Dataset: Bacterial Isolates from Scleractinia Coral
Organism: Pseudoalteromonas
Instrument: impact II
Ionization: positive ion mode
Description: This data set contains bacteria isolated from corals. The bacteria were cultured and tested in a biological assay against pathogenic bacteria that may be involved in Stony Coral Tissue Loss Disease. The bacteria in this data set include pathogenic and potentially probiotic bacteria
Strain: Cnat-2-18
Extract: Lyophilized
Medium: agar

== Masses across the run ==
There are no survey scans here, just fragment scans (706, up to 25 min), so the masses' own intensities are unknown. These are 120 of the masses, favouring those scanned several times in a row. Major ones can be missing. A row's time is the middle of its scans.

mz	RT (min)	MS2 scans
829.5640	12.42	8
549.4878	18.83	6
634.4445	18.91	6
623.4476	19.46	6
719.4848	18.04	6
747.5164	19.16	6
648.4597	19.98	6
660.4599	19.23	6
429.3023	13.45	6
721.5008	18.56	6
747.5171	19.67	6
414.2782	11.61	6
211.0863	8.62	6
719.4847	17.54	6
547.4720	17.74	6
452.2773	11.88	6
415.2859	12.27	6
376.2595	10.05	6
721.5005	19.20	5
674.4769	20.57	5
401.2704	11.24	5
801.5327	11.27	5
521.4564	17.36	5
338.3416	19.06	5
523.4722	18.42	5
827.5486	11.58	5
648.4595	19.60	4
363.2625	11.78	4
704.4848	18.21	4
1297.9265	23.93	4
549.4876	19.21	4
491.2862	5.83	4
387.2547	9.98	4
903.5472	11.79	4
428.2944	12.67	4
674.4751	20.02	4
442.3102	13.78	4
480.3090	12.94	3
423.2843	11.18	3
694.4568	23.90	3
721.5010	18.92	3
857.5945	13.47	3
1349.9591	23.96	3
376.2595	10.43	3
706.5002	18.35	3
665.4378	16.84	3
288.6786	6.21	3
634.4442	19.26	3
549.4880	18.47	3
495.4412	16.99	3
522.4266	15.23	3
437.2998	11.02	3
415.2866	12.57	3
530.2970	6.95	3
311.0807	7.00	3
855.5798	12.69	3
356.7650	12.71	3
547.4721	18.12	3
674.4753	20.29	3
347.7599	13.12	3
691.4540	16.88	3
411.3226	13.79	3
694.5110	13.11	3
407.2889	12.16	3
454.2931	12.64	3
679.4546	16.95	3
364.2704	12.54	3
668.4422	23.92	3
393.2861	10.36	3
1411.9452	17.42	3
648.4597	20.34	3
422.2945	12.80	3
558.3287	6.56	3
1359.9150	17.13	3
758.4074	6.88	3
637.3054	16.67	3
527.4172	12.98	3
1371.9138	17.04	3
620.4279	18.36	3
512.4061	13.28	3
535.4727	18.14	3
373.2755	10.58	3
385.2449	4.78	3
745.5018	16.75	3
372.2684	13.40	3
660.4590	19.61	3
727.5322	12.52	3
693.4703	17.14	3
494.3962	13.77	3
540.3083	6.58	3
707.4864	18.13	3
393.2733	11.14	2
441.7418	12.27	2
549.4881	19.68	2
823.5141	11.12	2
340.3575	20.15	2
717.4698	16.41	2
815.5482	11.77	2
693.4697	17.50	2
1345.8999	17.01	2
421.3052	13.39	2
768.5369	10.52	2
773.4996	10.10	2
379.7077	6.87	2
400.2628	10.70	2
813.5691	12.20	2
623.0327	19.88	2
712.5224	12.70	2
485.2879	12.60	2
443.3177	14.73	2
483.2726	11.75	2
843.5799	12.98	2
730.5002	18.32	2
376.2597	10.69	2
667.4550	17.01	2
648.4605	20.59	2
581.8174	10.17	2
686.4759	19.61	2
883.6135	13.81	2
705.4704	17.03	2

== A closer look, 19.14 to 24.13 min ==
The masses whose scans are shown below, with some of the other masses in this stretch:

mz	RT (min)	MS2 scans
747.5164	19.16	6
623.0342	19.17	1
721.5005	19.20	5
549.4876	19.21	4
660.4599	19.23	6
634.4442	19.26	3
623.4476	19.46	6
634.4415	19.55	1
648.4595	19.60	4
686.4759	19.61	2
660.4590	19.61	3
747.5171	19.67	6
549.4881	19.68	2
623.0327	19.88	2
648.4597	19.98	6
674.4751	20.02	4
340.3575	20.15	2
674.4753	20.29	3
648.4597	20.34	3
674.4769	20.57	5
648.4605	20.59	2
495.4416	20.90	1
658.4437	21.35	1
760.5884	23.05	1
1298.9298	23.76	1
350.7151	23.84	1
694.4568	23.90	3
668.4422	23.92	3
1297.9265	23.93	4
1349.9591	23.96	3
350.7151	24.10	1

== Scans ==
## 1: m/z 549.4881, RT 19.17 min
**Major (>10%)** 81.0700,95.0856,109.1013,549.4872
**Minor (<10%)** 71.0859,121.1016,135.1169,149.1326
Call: Best ion formula, uncertain: C35H65O4+. (p = 0.66).
Annotated peaks:
549.4872 C35H65O4+ (precursor)
149.1326 C11H17+
135.1169 C10H15+
121.1016 C9H13+
109.1013 C8H13+
95.0856 C7H11+
81.0700 C6H9+
71.0859 C5H11+

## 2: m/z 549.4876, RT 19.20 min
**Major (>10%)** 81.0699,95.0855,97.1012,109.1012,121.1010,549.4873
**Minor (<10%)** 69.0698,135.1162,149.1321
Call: Best ion formula, uncertain: C35H65O4+. (p = 0.66).
Annotated peaks:
549.4873 C35H65O4+ (precursor)
149.1321 C11H17+
135.1162 C10H15+
121.1010 C9H13+
109.1012 C8H13+
97.1012 C7H13+
95.0855 C7H11+
81.0699 C6H9+
69.0698 C5H9+

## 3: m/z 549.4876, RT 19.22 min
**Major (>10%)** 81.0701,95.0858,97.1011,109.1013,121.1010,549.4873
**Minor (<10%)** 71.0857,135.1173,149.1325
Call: Best ion formula, uncertain: C35H65O4+. (p = 0.66).
Annotated peaks:
549.4873 C35H65O4+ (precursor)
149.1325 C11H17+
135.1173 C10H15+
121.1010 C9H13+
109.1013 C8H13+
97.1011 C7H13+
95.0858 C7H11+
81.0701 C6H9+
71.0857 C5H11+

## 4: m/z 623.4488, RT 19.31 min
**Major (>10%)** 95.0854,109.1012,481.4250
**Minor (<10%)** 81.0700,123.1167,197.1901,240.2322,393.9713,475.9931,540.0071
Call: Tentative formulas, best first: C31H63N2O10+ 0.64; C36H63O8+ 0.10. The first would be C31H59NO10 as [M+NH4]+. Assuming C31H63N2O10+: fragment formulas: 481.4250 C30H57O4+, 240.2322 C15H30NO+, 197.1901 C13H25O+, 123.1167 C9H15+, 109.1012 C8H13+, 95.0854 C7H11+, 81.0700 C6H9+.

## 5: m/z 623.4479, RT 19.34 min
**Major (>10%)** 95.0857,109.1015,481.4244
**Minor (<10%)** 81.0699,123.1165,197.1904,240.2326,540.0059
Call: Low-mass fragments fit 123.1165 C9H15+, 109.1015 C8H13+, 95.0857 C7H11+, 81.0699 C6H9+. Tentative formulas, best first: C31H63N2O10+ 0.11.

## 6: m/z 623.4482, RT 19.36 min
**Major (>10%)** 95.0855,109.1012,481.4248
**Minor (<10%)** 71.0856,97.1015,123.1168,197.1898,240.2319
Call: Low-mass fragments fit 123.1168 C9H15+, 109.1012 C8H13+, 97.1015 C7H13+, 95.0855 C7H11+, 71.0856 C5H11+. Tentative formulas, best first: C31H63N2O10+ 0.14.

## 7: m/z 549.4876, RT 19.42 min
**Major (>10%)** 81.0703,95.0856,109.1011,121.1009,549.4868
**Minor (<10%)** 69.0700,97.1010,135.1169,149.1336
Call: Best ion formula, uncertain: C35H65O4+. (p = 0.66).
Annotated peaks:
549.4868 C35H65O4+ (precursor)
135.1169 C10H15+
121.1009 C9H13+
109.1011 C8H13+
97.1010 C7H13+
95.0856 C7H11+
81.0703 C6H9+
69.0700 C5H9+

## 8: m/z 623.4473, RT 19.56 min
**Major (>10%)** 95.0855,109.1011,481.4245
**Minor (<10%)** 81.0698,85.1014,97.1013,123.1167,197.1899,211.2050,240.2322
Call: Low-mass fragments fit 123.1167 C9H15+, 109.1011 C8H13+, 95.0855 C7H11+, 85.1014 C6H13+, 81.0698 C6H9+. Tentative formulas, best first: C31H63N2O10+ 0.08.

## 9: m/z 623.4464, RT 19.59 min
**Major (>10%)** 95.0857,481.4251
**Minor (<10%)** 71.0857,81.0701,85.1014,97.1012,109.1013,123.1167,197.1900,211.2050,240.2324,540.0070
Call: Low-mass fragments fit 123.1167 C9H15+, 109.1013 C8H13+, 97.1012 C7H13+, 95.0857 C7H11+, 85.1014 C6H13+, 81.0701 C6H9+, 71.0857 C5H11+.

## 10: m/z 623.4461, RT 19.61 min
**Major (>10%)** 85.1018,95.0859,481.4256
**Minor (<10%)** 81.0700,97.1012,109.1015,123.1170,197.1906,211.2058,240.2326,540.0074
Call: Low-mass fragments fit 123.1170 C9H15+, 109.1015 C8H13+, 97.1012 C7H13+, 95.0859 C7H11+, 85.1018 C6H13+, 81.0700 C6H9+.

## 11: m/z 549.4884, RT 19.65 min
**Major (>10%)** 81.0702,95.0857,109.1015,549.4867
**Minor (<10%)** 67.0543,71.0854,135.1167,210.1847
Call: Best ion formula, uncertain: C35H65O4+. (p = 0.66).
Annotated peaks:
549.4867 C35H65O4+ (precursor)
135.1167 C10H15+
109.1015 C8H13+
95.0857 C7H11+
81.0702 C6H9+
71.0854 C5H11+
67.0543 C5H7+

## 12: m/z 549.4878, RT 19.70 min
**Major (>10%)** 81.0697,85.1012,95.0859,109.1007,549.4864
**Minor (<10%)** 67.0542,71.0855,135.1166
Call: Best ion formula, uncertain: C35H65O4+. (p = 0.53).
Annotated peaks:
549.4864 C35H65O4+ (precursor)
135.1166 C10H15+
109.1007 C8H13+
95.0859 C7H11+
85.1012 C6H13+
81.0697 C6H9+
71.0855 C5H11+
67.0542 C5H7+

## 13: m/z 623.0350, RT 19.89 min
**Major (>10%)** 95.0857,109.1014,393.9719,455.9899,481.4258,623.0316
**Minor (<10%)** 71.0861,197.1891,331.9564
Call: Low-mass fragments fit 109.1014 C8H13+, 95.0857 C7H11+, 71.0861 C5H11+.

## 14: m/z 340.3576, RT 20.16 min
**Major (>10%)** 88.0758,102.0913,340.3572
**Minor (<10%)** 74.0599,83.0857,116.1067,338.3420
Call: Tentatively Docosanamide, CCCCCCCCCCCCCCCCCCCCCC(N)=O or a related isomer (C22H45NO, [M+H]+). (p = 0.69). Likely class: Fatty Acyls.
Annotated peaks:
340.3572 C22H46NO+ (precursor)
116.1067 C6H14NO+
102.0913 C5H12NO+
88.0758 C4H10NO+
83.0857 C6H11+
74.0599 C3H8NO+

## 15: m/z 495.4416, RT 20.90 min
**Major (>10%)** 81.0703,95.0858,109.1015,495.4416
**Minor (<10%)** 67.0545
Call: Best ion formula, uncertain: C31H59O4+. (p = 0.83).
Annotated peaks:
495.4416 C31H59O4+ (precursor)
109.1015 C8H13+
95.0858 C7H11+
81.0703 C6H9+
67.0545 C5H7+

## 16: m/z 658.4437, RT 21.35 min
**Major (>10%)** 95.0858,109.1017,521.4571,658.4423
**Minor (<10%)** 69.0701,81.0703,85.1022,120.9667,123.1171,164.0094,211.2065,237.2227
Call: Likely the lipid PE 28:0 (C33H66NO8P, [M+Na]+). Another ion of the same compound would help confirm this. (p = 0.73).
Annotated peaks:
658.4423 C33H66NNaO8P+ (precursor)
211.2065 C14H27O+
123.1171 C9H15+
109.1017 C8H13+
95.0858 C7H11+
81.0703 C6H9+
69.0701 C5H9+

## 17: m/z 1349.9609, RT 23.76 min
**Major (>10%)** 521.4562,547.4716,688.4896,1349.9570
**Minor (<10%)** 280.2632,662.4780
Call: Composition C70H140N2NaO16P2+; not identified further. Another ion of the same compound would help confirm this. Some main peaks are unassigned, so the spectrum may be mixed.

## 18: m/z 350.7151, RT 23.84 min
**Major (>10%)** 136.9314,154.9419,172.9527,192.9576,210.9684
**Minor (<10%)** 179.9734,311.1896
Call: Reads as inorganic or metal-containing ion. (p = 0.80)

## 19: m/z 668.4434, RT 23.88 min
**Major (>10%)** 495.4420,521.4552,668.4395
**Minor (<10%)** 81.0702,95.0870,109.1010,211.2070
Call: Low-mass fragments fit 109.1010 C8H13+, 81.0702 C6H9+.

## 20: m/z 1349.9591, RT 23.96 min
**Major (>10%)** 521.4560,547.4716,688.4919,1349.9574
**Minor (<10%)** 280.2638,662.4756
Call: Best ion formula, uncertain: C70H140N2NaO16P2+. Another ion of the same compound would help confirm this. Some main peaks are unassigned, so the spectrum may be mixed.

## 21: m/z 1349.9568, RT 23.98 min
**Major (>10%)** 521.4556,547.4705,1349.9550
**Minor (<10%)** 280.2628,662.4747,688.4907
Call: Best ion formula, uncertain: C70H140N2NaO16P2+. Another ion of the same compound would help confirm this. Some main peaks are unassigned, so the spectrum may be mixed.

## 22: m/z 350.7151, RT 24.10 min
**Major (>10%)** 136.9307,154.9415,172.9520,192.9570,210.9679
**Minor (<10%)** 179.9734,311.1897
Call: Reads as inorganic or metal-containing ion. (p = 0.80)

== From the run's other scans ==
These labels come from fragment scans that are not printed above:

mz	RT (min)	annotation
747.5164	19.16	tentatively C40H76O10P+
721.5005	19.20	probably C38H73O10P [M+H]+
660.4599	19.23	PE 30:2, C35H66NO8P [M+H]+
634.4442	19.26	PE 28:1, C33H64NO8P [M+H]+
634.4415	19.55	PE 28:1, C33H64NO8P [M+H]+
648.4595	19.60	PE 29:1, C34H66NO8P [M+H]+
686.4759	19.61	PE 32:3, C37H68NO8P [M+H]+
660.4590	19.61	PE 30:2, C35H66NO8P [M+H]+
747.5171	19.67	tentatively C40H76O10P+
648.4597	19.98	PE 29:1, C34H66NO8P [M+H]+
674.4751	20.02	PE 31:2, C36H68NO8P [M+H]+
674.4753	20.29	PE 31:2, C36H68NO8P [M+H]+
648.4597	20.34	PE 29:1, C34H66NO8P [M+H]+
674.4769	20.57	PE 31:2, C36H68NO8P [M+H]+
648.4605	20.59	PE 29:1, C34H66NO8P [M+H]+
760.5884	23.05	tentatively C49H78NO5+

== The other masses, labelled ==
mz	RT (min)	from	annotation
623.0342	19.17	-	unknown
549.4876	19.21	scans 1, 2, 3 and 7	tentatively C35H65O4+
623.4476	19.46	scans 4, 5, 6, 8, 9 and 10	unknown
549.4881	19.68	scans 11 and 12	tentatively C35H65O4+
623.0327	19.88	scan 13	unknown
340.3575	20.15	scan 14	tentatively Docosanamide or an isomer, C22H45NO [M+H]+, usually a lab contaminant
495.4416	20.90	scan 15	tentatively C31H59O4+
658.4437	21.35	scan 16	likely PE 28:0, C33H66NO8P [M+Na]+
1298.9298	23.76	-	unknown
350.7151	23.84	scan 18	probably an inorganic or metal-containing ion
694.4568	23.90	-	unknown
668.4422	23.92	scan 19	unknown
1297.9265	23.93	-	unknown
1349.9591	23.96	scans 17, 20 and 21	probably C70H140N2NaO16P2+ (the spectrum may be mixed)
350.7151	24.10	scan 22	probably an inorganic or metal-containing ion